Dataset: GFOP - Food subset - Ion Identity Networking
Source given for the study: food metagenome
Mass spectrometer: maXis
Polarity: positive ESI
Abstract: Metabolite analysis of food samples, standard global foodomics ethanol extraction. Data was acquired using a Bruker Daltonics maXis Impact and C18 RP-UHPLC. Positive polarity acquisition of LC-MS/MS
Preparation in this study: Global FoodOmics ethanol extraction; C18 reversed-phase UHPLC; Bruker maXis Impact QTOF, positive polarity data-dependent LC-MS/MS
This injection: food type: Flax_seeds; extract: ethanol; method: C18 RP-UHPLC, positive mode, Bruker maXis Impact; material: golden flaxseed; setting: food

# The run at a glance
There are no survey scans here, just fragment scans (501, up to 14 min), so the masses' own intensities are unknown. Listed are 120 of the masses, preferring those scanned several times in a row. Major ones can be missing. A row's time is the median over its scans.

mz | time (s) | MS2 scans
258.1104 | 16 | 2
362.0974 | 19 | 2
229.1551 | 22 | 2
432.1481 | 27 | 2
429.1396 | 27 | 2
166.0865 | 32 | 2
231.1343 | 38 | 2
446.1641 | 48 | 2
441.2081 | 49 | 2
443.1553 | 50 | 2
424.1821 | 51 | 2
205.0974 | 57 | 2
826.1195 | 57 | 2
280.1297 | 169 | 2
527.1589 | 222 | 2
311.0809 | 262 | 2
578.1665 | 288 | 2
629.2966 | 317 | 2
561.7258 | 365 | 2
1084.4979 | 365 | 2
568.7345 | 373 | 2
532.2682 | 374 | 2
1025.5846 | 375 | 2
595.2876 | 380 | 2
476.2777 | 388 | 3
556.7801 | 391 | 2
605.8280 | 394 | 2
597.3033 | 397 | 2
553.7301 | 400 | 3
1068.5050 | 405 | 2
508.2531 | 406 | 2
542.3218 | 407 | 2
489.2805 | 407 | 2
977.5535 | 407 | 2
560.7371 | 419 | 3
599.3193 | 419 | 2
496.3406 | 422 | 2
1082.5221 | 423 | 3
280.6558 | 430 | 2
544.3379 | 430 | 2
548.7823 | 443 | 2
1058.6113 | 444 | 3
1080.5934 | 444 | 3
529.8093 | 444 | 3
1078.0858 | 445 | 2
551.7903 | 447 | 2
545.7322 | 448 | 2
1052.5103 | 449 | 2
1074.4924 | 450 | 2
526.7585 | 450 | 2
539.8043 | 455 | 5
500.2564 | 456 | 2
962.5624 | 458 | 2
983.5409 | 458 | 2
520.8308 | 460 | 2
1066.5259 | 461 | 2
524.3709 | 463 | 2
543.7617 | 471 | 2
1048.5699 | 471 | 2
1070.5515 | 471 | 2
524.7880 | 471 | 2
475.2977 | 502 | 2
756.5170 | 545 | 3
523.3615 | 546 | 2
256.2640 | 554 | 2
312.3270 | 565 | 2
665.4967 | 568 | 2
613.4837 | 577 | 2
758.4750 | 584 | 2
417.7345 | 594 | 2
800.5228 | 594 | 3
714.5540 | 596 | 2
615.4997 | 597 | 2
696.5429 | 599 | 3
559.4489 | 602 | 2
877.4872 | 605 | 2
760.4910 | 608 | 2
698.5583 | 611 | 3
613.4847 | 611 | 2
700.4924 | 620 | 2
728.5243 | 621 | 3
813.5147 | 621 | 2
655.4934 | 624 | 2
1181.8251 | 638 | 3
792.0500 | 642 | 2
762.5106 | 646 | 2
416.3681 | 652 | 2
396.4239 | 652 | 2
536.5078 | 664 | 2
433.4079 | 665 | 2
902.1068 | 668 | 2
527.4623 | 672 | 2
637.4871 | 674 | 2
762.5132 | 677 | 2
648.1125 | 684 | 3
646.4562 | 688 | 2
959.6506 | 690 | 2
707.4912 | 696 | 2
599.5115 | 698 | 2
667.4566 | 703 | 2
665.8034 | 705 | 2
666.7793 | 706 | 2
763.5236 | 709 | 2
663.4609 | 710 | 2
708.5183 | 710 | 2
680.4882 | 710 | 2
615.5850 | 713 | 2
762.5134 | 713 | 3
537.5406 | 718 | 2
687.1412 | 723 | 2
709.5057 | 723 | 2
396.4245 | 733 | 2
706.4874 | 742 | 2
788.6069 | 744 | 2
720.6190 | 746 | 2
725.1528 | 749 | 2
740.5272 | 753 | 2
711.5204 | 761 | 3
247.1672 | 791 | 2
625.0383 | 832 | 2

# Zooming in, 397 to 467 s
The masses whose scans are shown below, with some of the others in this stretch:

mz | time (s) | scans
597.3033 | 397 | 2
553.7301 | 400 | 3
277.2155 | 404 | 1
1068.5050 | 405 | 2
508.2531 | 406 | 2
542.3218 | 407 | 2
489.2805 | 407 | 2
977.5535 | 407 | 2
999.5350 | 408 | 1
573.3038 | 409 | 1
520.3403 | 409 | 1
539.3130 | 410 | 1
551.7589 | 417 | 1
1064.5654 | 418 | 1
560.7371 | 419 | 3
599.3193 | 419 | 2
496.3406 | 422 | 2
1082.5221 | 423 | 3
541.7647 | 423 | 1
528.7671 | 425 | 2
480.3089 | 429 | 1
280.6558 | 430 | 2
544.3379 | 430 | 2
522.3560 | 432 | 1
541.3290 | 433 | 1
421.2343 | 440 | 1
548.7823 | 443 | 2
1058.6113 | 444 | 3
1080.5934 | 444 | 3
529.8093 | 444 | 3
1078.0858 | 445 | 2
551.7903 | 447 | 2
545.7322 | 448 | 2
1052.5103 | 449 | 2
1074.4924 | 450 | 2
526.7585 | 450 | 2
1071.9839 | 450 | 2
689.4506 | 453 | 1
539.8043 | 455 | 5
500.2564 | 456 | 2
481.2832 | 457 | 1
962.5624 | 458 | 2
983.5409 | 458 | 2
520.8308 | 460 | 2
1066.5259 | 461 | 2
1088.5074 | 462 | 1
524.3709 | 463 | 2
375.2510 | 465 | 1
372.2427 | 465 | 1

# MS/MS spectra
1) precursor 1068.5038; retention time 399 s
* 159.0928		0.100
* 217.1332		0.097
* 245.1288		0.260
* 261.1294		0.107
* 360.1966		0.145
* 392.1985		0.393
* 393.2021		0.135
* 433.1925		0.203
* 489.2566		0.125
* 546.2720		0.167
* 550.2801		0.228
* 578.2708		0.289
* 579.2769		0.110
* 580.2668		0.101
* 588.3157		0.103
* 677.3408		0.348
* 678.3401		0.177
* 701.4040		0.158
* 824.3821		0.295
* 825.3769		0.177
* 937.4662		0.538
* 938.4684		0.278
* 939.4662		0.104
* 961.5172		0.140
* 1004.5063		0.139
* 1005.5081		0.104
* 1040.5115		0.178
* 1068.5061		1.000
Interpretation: C55H74N9O9S2+; most likely C55H73N9O9S2 as [M+H]+. No structure assigned. (p = 0.85).
Chance of each structure for C55H73N9O9S2 [M+H]+:
Cyclolinopeptide I, CSCCC1NC(=O)C(C(C)C)NC(=O)C(Cc2c[nH]c3ccccc23)NC(=O)C(Cc2ccccc2)NC(=O)C(Cc2ccccc2)NC(=O)C2CCCN2C(=O)C(CC[S+](C)[O-])NC(=O)C(CC(C)C)NC1=O 27%
CCC(C)C1NC(=O)C(CC[S+](C)[O-])NC(=O)C(C(C)C)NC(=O)C(Cc2c[nH]c3ccccc23)NC(=O)C(Cc2ccccc2)NC(=O)C(Cc2ccccc2)NC(=O)C2CCCN2C(=O)C(CCSC)NC1=O (in silico) 11%
CSCCC1N=C(O)C(CC(C)C)N=C(O)C(CC[S+](C)[O-])N=C(O)C(C(C)C)N=C(O)C(Cc2c[nH]c3ccccc23)N=C(O)C(Cc2ccccc2)N=C(O)C(Cc2ccccc2)N=C(O)C2CCCN2C1=O 4%
not listed 58%
Annotated peaks:
m/z 159.0928 C10H11N2+
m/z 217.1332 C13H17N2O+
m/z 938.4684 C51H68N7O6S2+ loss of C4H6N2O3
m/z 961.5172 C53H69N8O9+ loss of C2H5NS2
m/z 1004.5063 C54H70N9O8S+ loss of CH4OS
m/z 1040.5115 C54H74N9O8S2+ loss of CO
m/z 1068.5061 C55H74N9O9S2+ precursor

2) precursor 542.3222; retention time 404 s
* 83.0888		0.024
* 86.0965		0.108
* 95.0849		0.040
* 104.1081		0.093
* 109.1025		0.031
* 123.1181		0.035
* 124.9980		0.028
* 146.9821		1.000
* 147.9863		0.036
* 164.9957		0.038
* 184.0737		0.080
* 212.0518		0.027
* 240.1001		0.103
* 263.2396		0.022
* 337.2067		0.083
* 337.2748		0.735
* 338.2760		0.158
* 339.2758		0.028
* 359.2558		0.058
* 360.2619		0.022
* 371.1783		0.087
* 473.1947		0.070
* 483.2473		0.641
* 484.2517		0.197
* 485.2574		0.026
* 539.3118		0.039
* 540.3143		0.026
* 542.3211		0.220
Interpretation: C26H50NNaO7P+; most likely C26H50NO7P as [M+Na]+. No structure assigned. (p = 0.99).
Annotated peaks:
m/z 86.0965 C5H12N+
m/z 95.0849 C7H11+
m/z 104.1081 C5H14NO+
m/z 146.9821 C2H5NaO4P+
m/z 337.2748 C21H37O3+
m/z 359.2558 C21H36NaO3+ loss of C5H14NO4P

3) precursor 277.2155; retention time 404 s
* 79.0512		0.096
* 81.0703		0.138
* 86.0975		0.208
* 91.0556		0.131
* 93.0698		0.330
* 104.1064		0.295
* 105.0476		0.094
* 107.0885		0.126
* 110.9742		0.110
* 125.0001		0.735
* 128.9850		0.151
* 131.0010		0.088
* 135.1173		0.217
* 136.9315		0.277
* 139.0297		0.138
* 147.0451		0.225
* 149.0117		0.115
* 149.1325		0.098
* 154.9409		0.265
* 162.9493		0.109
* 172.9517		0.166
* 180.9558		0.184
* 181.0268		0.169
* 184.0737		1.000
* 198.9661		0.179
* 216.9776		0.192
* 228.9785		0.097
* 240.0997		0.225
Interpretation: Low-mass fragments fit 149.1325 C11H17+, 135.1173 C10H15+, 93.0698 C7H9+, 81.0703 C6H9+.

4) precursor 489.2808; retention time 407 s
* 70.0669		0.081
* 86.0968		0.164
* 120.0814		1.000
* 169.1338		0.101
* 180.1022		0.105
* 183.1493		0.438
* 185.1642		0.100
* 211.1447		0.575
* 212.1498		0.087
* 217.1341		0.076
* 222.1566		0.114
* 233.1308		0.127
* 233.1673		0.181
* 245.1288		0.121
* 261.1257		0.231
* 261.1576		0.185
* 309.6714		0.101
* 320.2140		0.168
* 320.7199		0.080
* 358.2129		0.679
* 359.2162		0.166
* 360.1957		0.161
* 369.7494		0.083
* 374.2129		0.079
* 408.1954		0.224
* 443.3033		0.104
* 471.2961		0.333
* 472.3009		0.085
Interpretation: Low-mass fragments fit 169.1338 C9H17N2O+, 120.0814 C8H10N+, 86.0968 C5H12N+. Commonly read as 120.0814 (phenylalanine immonium), 86.0968 (leucine or isoleucine immonium), though other structures fit.

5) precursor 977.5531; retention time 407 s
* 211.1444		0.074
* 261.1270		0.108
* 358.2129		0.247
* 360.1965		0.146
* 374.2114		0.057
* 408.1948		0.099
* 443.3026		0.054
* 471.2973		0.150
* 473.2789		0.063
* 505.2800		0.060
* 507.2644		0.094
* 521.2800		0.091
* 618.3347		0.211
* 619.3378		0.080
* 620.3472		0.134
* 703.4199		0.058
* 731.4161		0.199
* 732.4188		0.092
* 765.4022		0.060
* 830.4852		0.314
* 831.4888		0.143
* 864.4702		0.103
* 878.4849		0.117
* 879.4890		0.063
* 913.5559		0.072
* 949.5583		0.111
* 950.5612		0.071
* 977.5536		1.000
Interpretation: [M+H]+ of C51H76N8O9S; a weak lead is Cyclolinopeptide E, CCC(C)C1NC(=O)C(Cc2ccccc2)NC(=O)C(C(C)CC)NC(=O)C2CCCN2C(=O)C(Cc2ccccc2)NC(=O)C(C(C)C)NC(=O)C(C(C)CC)NC(=O)C(CC[S+](C)[O-])NC1=O or something close to it. (p = 0.52). Class: Carboxylic acids and derivatives.
Annotated peaks:
m/z 864.4702 C45H66N7O8S+ loss of C6H11NO
m/z 878.4849 C46H68N7O8S+ loss of C5H9NO
m/z 913.5559 C50H73N8O8+ loss of CH4OS
m/z 949.5583 C50H77N8O8S+ loss of CO
m/z 977.5536 C51H77N8O9S+ precursor

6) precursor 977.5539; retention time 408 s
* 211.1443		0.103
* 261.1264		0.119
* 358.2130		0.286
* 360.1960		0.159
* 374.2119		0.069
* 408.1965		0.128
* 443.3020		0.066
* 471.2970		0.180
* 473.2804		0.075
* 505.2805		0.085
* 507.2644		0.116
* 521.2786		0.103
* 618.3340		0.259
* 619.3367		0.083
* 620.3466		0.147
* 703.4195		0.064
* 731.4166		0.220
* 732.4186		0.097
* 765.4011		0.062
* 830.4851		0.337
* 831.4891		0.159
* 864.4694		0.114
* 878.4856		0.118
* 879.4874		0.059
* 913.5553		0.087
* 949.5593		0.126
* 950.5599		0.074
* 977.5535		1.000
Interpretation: [M+H]+ of C51H76N8O9S; a weak lead is Cyclolinopeptide E, CCC(C)C1NC(=O)C(Cc2ccccc2)NC(=O)C(C(C)CC)NC(=O)C2CCCN2C(=O)C(Cc2ccccc2)NC(=O)C(C(C)C)NC(=O)C(C(C)CC)NC(=O)C(CC[S+](C)[O-])NC1=O or something close to it. (p = 0.52). Class: Carboxylic acids and derivatives.
Annotated peaks:
m/z 864.4694 C45H66N7O8S+ loss of C6H11NO
m/z 878.4856 C46H68N7O8S+ loss of C5H9NO
m/z 879.4874 C50H67N6O6S+
m/z 913.5553 C50H73N8O8+ loss of CH4OS
m/z 949.5593 C50H77N8O8S+ loss of CO
m/z 977.5535 C51H77N8O9S+ precursor

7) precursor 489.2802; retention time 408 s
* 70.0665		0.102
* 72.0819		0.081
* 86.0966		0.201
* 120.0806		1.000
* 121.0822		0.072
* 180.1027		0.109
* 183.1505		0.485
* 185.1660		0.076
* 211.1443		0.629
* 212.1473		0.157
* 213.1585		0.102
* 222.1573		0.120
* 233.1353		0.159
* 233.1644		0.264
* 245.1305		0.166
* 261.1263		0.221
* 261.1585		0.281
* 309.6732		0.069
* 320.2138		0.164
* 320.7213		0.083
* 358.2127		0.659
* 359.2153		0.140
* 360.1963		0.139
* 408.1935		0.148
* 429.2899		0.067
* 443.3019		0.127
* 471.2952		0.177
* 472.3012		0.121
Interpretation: Low-mass fragments fit 120.0806 C8H10N+, 86.0966 C5H12N+. Commonly read as 120.0806 (phenylalanine immonium), 86.0966 (leucine or isoleucine immonium), though other structures fit.

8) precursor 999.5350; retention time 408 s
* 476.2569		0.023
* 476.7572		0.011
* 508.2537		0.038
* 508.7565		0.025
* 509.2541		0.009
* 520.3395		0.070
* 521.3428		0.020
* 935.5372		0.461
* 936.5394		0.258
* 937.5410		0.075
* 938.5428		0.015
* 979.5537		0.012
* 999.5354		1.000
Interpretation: Elutes with scan 5, and together they fit one molecule, C51H76N8O9S, as [M+H]+ there and [M+Na]+ here. [M+Na]+ of C51H76N8O9S; a weak lead is Cyclolinopeptide E, CCC(C)C1NC(=O)C(Cc2ccccc2)NC(=O)C(C(C)CC)NC(=O)C2CCCN2C(=O)C(Cc2ccccc2)NC(=O)C(C(C)C)NC(=O)C(C(C)CC)NC(=O)C(CC[S+](C)[O-])NC1=O or something close to it. (p = 0.51). Class: Carboxylic acids and derivatives.
Annotated peaks:
m/z 935.5372 C50H72N8NaO8+ loss of CH4OS
m/z 999.5354 C51H76N8NaO9S+ precursor

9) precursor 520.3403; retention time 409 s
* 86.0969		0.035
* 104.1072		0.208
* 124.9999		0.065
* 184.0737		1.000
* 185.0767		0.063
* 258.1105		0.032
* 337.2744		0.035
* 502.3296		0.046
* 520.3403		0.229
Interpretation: Appears at about the same time as scan 2, and the two masses fit one molecule, C26H50NO7P, as [M+Na]+ there and [M+H]+ here. Fragments are those of a lysophosphatidylcholine. Mass fits LPC 18:2, C26H50NO7P, as [M+H]+.
Annotated peaks:
m/z 104.1072 C5H14NO+
m/z 124.9999 C2H6O4P+
m/z 184.0737 C5H15NO4P+
m/z 502.3296 C26H49NO6P+ loss of H2O
m/z 520.3403 C26H51NO7P+ precursor

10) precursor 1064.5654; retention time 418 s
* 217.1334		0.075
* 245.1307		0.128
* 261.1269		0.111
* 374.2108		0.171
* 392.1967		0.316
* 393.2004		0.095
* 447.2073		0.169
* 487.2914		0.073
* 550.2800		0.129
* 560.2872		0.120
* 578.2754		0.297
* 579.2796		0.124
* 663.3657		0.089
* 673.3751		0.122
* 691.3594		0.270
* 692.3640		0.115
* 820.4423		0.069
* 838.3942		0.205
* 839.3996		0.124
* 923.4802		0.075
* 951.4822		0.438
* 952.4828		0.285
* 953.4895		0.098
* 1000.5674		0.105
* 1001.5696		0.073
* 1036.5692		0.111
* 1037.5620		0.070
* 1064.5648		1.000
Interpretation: [M+H]+ of C57H77N9O9S; a weak lead is Cyclolinopeptide D, CCC(C)C1NC(=O)C(Cc2c[nH]c3ccccc23)NC(=O)C(Cc2ccccc2)NC(=O)C(Cc2ccccc2)NC(=O)C2CCCN2C(=O)C(C(C)CC)NC(=O)C(C(C)CC)NC(=O)C(CC[S+](C)[O-])NC1=O or something close to it. (p = 0.52).
Chance of each structure for C57H77N9O9S [M+H]+:
Cyclolinopeptide D, CCC(C)C1NC(=O)C(Cc2c[nH]c3ccccc23)NC(=O)C(Cc2ccccc2)NC(=O)C(Cc2ccccc2)NC(=O)C2CCCN2C(=O)C(C(C)CC)NC(=O)C(C(C)CC)NC(=O)C(CC[S+](C)[O-])NC1=O 19%
CCC(C)C1NC(=O)C(Cc2c[nH]c3ccccc23)NC(=O)C(Cc2ccccc2)NC(=O)C(Cc2ccccc2)NC(=O)C2CCCN2C(=O)C(CC(C)C)NC(=O)C(CC(C)C)NC(=O)C(CC[S+](C)[O-])NC1=O 15%
not listed 66%
Annotated peaks:
m/z 217.1334 C13H17N2O+
m/z 951.4822 C51H67N8O8S+ loss of C6H11NO
m/z 952.4828 C55H66N7O6S+
m/z 1036.5692 C56H78N9O8S+ loss of CO
m/z 1064.5648 C57H78N9O9S+ precursor

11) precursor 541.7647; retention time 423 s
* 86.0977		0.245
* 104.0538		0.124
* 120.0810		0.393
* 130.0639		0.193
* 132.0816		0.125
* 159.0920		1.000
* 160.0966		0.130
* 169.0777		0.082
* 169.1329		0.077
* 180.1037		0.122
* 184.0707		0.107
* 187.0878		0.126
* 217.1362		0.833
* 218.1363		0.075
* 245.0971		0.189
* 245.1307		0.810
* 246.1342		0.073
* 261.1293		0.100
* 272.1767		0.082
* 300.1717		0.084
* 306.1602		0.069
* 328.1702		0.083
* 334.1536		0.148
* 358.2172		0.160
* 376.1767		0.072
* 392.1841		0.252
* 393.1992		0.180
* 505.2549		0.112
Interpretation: Low-mass fragments fit 159.0920 C10H11N2+, 120.0810 C8H10N+. Commonly read as 159.0920 (tryptophan immonium), 120.0810 (phenylalanine immonium), though other structures fit.

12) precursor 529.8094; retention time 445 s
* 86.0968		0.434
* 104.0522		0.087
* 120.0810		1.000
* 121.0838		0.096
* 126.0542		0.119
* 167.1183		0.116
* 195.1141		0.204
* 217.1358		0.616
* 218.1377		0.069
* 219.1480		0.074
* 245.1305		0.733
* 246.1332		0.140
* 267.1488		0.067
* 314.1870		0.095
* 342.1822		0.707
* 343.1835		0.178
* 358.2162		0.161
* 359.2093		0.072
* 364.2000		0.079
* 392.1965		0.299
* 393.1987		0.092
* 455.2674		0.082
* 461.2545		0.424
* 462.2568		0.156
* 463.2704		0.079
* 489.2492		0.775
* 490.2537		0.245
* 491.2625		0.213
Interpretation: Low-mass fragments fit 167.1183 C9H15N2O+, 120.0810 C8H10N+, 86.0968 C5H12N+. Commonly read as 120.0810 (phenylalanine immonium), 86.0968 (leucine or isoleucine immonium), though other structures fit.

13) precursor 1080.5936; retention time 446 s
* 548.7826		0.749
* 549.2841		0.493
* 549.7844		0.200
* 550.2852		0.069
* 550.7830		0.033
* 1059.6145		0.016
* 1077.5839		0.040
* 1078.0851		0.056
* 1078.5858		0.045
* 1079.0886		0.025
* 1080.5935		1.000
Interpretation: Tentative composition C56H83N9NaO9S+. Another ion of the same compound would help confirm this. Much of the strong signal is not assigned to this ion.

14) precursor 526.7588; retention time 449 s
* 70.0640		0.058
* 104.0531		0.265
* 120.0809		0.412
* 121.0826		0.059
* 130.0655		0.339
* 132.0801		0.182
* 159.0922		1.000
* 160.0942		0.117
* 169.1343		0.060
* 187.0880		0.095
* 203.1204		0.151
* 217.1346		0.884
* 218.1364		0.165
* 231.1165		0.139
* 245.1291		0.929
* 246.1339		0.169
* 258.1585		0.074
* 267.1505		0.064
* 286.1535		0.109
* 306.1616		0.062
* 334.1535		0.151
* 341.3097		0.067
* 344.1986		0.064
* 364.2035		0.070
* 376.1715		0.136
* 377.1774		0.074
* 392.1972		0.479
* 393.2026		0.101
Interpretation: Low-mass fragments fit 169.1343 C9H17N2O+, 159.0922 C10H11N2+, 130.0655 C9H8N+, 120.0809 C8H10N+. Commonly read as 159.0922 (tryptophan immonium), 130.0655 (indole methylene), 120.0809 (phenylalanine immonium), though other structures fit.

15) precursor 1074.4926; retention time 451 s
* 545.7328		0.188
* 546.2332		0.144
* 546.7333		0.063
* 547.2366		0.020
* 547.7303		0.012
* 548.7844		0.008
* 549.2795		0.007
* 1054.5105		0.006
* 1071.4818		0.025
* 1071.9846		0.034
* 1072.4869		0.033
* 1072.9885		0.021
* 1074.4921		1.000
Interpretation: Ion formula C55H73N9NaO8S2+; adduct and structure open. Another ion of the same compound would help confirm this.

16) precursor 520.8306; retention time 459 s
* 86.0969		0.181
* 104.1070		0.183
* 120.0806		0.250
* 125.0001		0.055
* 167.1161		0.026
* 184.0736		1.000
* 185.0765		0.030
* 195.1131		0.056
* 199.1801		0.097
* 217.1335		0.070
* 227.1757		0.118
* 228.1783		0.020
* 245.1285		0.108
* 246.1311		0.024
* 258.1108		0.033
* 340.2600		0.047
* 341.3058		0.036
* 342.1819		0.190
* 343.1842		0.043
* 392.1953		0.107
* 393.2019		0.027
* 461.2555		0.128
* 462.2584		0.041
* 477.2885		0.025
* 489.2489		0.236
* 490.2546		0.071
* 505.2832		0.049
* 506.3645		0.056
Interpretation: Low-mass fragments fit 120.0806 C8H10N+, 104.1070 C5H14NO+, 86.0969 C5H12N+. Commonly read as 120.0806 (phenylalanine immonium), 104.1070 (choline), though other structures fit.

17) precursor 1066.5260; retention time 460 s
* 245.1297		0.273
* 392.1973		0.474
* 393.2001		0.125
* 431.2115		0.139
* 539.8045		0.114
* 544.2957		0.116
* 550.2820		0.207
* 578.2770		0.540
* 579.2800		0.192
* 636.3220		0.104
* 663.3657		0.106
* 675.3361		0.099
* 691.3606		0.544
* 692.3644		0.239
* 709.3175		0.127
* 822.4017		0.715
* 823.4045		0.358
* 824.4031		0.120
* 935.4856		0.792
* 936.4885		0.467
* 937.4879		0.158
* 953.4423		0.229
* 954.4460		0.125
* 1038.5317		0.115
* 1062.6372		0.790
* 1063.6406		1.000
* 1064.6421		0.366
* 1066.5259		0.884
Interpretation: C56H76N9O8S2+; most likely C56H75N9O8S2 as [M+H]+. No structure assigned. (p = 0.86). Class: Carboxylic acids and derivatives.
Chance of each structure for C56H75N9O8S2 [M+H]+:
CCC(C)C1NC(=O)C(Cc2c[nH]c3ccccc23)NC(=O)C(Cc2ccccc2)NC(=O)C(Cc2ccccc2)NC(=O)C2CCCN2C(=O)C(CCSC)NC(=O)C(C(C)CC)NC(=O)C(CCSC)NC1=O (in silico) 13%
CCC(C)C1N=C(O)C(Cc2c[nH]c3ccccc23)N=C(O)C(Cc2ccccc2)N=C(O)C(Cc2ccccc2)N=C(O)C2CCCN2C(=O)C(CCSC)N=C(O)C(CC(C)C)N=C(O)C(CCSC)N=C1O 5%
CCC(C)C1NC(=O)C(CCSC)NC(=O)C(CC(C)C)NC(=O)C(Cc2c[nH]c3ccccc23)NC(=O)C(Cc2ccccc2)NC(=O)C(Cc2ccccc2)NC(=O)C2CCCN2C(=O)C(CCSC)NC1=O (in silico) 4%
not listed 78%
Annotated peaks:
m/z 953.4423 C50H65N8O7S2+ loss of C6H11NO
m/z 1038.5317 C55H76N9O7S2+ loss of CO
m/z 1066.5259 C56H76N9O8S2+ precursor

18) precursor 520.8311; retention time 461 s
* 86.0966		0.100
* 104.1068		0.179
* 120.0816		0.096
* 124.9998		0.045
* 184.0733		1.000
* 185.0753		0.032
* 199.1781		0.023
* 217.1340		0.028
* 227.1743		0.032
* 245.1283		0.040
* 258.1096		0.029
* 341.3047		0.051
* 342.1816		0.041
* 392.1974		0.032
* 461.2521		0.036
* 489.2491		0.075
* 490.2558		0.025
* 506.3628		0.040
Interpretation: Low-mass fragments fit 104.1068 C5H14NO+, 86.0966 C5H12N+. Commonly read as 104.1068 (choline), though other structures fit.

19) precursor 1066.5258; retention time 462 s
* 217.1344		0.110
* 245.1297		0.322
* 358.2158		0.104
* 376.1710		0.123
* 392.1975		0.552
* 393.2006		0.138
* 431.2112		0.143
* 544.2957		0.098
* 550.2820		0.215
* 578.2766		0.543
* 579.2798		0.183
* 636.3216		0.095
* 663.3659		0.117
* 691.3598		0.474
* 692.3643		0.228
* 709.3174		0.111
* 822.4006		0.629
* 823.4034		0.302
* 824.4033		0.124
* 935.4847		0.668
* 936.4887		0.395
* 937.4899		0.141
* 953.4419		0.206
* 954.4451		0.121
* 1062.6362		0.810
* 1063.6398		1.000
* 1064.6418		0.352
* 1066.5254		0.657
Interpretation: C56H76N9O8S2+; most likely C56H75N9O8S2 as [M+H]+. No structure assigned. (p = 0.86).
Chance of each structure for C56H75N9O8S2 [M+H]+:
CCC(C)C1NC(=O)C(Cc2c[nH]c3ccccc23)NC(=O)C(Cc2ccccc2)NC(=O)C(Cc2ccccc2)NC(=O)C2CCCN2C(=O)C(CCSC)NC(=O)C(C(C)CC)NC(=O)C(CCSC)NC1=O (in silico) 13%
CCC(C)C1N=C(O)C(Cc2c[nH]c3ccccc23)N=C(O)C(Cc2ccccc2)N=C(O)C(Cc2ccccc2)N=C(O)C2CCCN2C(=O)C(CCSC)N=C(O)C(CC(C)C)N=C(O)C(CCSC)N=C1O 5%
CCC(C)C1NC(=O)C(CCSC)NC(=O)C(CC(C)C)NC(=O)C(Cc2c[nH]c3ccccc23)NC(=O)C(Cc2ccccc2)NC(=O)C(Cc2ccccc2)NC(=O)C2CCCN2C(=O)C(CCSC)NC1=O (in silico) 4%
not listed 78%
Annotated peaks:
m/z 217.1344 C13H17N2O+
m/z 953.4419 C50H65N8O7S2+ loss of C6H11NO
m/z 954.4451 C54H64N7O5S2+
m/z 1066.5254 C56H76N9O8S2+ precursor

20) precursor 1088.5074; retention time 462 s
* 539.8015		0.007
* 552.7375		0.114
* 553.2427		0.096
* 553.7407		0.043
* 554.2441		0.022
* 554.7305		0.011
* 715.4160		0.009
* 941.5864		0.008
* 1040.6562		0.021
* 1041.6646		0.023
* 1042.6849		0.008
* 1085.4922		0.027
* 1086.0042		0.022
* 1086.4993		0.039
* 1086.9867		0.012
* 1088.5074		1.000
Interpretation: Appears at about the same time as scan 17, and the two masses fit one molecule, C56H75N9O8S2, as [M+H]+ there and [M+Na]+ here. The ion is then C56H75N9NaO8S2+.

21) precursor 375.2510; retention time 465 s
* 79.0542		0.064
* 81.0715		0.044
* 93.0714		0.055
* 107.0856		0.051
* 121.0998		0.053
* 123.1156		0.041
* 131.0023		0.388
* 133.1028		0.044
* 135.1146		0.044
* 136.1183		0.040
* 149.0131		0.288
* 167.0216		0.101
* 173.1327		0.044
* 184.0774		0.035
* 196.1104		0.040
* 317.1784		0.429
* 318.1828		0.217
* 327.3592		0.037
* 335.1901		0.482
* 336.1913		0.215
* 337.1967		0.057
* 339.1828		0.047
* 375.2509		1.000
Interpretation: Ion formula C21H36NaO4+; adduct and structure open. Another ion of the same compound would help confirm this. Much of the strong signal is not assigned to this ion.

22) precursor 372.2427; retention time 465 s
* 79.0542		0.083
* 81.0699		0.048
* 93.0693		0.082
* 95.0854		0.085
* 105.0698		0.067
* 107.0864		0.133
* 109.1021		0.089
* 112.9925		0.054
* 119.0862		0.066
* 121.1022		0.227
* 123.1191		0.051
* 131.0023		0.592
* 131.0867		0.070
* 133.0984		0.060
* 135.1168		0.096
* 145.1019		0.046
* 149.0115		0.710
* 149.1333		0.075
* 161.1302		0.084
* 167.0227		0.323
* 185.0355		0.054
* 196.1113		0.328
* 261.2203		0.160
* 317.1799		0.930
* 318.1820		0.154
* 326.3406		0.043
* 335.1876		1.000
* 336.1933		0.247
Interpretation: Low-mass fragments fit 135.1168 C10H15+, 119.0862 C9H11+, 105.0698 C8H9+, 95.0854 C7H11+, 79.0542 C6H7+.

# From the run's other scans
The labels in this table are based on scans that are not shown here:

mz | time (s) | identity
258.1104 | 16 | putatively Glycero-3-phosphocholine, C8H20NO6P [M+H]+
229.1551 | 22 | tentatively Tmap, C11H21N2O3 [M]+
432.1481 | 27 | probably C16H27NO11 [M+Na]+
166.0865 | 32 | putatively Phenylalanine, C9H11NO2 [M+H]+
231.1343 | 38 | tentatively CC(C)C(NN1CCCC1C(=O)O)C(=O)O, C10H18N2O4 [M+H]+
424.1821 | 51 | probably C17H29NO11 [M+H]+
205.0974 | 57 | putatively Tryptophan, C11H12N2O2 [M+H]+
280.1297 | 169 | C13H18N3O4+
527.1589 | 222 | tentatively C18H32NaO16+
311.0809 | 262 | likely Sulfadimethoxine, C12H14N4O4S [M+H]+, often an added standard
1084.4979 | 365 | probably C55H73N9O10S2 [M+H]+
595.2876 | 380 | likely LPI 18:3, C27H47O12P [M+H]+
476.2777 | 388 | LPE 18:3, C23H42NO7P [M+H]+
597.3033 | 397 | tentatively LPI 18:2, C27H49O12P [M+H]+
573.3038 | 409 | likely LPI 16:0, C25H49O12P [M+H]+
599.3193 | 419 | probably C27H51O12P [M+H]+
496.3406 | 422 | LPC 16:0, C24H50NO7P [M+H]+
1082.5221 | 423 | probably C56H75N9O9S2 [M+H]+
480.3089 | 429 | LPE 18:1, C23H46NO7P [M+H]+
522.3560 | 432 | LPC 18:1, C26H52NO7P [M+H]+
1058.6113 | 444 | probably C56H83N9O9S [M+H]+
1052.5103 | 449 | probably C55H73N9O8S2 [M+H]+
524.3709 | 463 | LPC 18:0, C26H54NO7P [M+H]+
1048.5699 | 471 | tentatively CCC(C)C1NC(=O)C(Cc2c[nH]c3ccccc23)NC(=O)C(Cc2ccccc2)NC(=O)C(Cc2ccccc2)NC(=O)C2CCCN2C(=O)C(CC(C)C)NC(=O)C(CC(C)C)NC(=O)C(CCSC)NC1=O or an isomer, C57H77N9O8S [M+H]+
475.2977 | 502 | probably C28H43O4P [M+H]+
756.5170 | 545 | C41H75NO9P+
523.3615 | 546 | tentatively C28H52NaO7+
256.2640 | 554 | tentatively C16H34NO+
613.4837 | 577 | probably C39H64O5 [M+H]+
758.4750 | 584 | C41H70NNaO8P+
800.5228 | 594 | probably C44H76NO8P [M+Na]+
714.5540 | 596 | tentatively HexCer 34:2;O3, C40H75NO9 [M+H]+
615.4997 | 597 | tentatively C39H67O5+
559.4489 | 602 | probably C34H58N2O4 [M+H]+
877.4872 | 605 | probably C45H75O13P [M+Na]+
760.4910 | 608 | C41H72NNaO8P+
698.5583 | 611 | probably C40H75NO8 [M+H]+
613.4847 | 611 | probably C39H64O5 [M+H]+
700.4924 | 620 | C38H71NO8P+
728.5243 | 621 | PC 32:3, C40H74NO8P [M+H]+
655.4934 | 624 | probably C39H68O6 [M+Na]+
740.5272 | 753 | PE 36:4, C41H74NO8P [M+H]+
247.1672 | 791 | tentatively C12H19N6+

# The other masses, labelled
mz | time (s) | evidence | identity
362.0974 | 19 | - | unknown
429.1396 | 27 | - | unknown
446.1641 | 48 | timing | probably [M+Na]+ of the molecule that gives 424.1821 (C17H29NO11)
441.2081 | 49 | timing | probably [M+NH4]+ of the molecule that gives 424.1821 (C17H29NO11)
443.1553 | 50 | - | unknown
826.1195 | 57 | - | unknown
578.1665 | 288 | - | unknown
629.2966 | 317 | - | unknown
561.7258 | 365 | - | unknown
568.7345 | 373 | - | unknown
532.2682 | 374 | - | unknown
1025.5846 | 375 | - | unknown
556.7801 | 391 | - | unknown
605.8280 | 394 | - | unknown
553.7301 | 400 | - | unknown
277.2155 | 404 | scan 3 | unknown
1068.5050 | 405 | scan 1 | probably C55H73N9O9S2 [M+H]+
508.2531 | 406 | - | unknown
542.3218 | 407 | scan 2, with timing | probably [M+Na]+ of the molecule that gives 520.3403 (LPC 18:2)
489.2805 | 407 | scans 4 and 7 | unknown
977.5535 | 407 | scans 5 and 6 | tentatively Cyclolinopeptide E or an isomer, C51H76N8O9S [M+H]+
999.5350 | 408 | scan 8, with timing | probably [M+Na]+ of the molecule that gives 977.5535 (tentatively Cyclolinopeptide E or an isomer)
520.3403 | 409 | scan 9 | LPC 18:2, C26H50NO7P [M+H]+
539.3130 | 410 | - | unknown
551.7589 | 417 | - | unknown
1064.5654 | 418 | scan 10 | tentatively Cyclolinopeptide D or an isomer, C57H77N9O9S [M+H]+
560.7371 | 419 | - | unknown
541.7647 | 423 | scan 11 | unknown
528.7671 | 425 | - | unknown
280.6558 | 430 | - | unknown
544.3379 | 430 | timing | probably [M+Na]+ of the molecule that gives 522.3560 (LPC 18:1)
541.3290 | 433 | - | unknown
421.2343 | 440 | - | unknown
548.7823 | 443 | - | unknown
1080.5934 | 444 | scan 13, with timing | probably [M+Na]+ of the molecule that gives 1058.6113 (C56H83N9O9S)
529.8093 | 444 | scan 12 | unknown
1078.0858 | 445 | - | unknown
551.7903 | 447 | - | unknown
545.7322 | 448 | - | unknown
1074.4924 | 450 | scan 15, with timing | probably [M+Na]+ of the molecule that gives 1052.5103 (C55H73N9O8S2)
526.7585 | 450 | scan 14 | unknown
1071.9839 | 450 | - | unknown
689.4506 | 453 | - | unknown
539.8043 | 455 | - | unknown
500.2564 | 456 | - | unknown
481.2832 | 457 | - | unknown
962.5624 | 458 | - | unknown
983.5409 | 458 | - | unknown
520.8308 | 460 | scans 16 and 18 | unknown
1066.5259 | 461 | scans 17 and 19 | probably C56H75N9O8S2 [M+H]+
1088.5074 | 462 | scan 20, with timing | probably [M+Na]+ of the molecule that gives 1066.5259 (C56H75N9O8S2)
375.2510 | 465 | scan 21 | probably C21H36NaO4+ (the spectrum may be mixed)
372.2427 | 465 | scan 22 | unknown
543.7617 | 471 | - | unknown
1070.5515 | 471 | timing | probably [M+Na]+ of the molecule that gives 1048.5699 (C57H77N9O8S)
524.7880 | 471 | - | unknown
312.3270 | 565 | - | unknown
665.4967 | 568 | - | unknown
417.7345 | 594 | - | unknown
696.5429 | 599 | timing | probably [M+H-H2O]+ of the molecule that gives 714.5540 (tentatively HexCer 34:2;O3)
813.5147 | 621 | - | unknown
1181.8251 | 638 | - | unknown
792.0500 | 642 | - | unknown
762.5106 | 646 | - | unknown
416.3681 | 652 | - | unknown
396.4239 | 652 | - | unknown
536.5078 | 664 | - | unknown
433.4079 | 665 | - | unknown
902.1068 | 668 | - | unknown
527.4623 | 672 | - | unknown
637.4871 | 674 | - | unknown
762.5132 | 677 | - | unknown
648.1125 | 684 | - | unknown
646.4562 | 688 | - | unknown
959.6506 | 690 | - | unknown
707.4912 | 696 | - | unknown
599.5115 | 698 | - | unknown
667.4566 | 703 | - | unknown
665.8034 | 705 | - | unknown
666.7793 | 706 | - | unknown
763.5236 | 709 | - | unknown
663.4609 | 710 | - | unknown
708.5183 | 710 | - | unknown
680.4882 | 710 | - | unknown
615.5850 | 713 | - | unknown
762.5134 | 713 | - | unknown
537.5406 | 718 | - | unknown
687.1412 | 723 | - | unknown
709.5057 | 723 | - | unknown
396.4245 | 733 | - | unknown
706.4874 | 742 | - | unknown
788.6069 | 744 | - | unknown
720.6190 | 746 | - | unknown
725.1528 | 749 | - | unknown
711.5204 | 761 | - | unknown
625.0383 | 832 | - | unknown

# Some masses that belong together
- At 51 s, 3 masses probably come from one molecule, C17H29NO11: 424.1821 [M+H]+, 446.1641 [M+Na]+ and 441.2081 [M+NH4]+.
- At 407 s, 2 masses probably come from one molecule, tentatively Cyclolinopeptide E or an isomer (C51H76N8O9S): 977.5535 [M+H]+ and 999.5350 [M+Na]+.
- At 409 s, 2 masses probably come from one molecule, LPC 18:2 (C26H50NO7P): 520.3403 [M+H]+ and 542.3218 [M+Na]+.
- At 432 s, 2 masses probably come from one molecule, LPC 18:1 (C26H52NO7P): 522.3560 [M+H]+ and 544.3379 [M+Na]+.
- At 444 s, 2 masses probably come from one molecule, C56H83N9O9S: 1058.6113 [M+H]+ and 1080.5934 [M+Na]+.
- At 449 s, 2 masses probably come from one molecule, C55H73N9O8S2: 1052.5103 [M+H]+ and 1074.4924 [M+Na]+.
- At 461 s, 2 masses probably come from one molecule, C56H75N9O8S2: 1066.5259 [M+H]+ and 1088.5074 [M+Na]+.
- At 471 s, 2 masses probably come from one molecule, tentatively CCC(C)C1NC(=O)C(Cc2c[nH]c3ccccc23)NC(=O)C(Cc2ccccc2)NC(=O)C(Cc2ccccc2)NC(=O)C2CCCN2C(=O)C(CC(C)C)NC(=O)C(CC(C)C)NC(=O)C(CCSC)NC1=O or an isomer (C57H77N9O8S): 1048.5699 [M+H]+ and 1070.5515 [M+Na]+.
- At 596 s, 2 masses probably come from one molecule, tentatively HexCer 34:2;O3 (C40H75NO9): 714.5540 [M+H]+ and 696.5429 [M+H-H2O]+.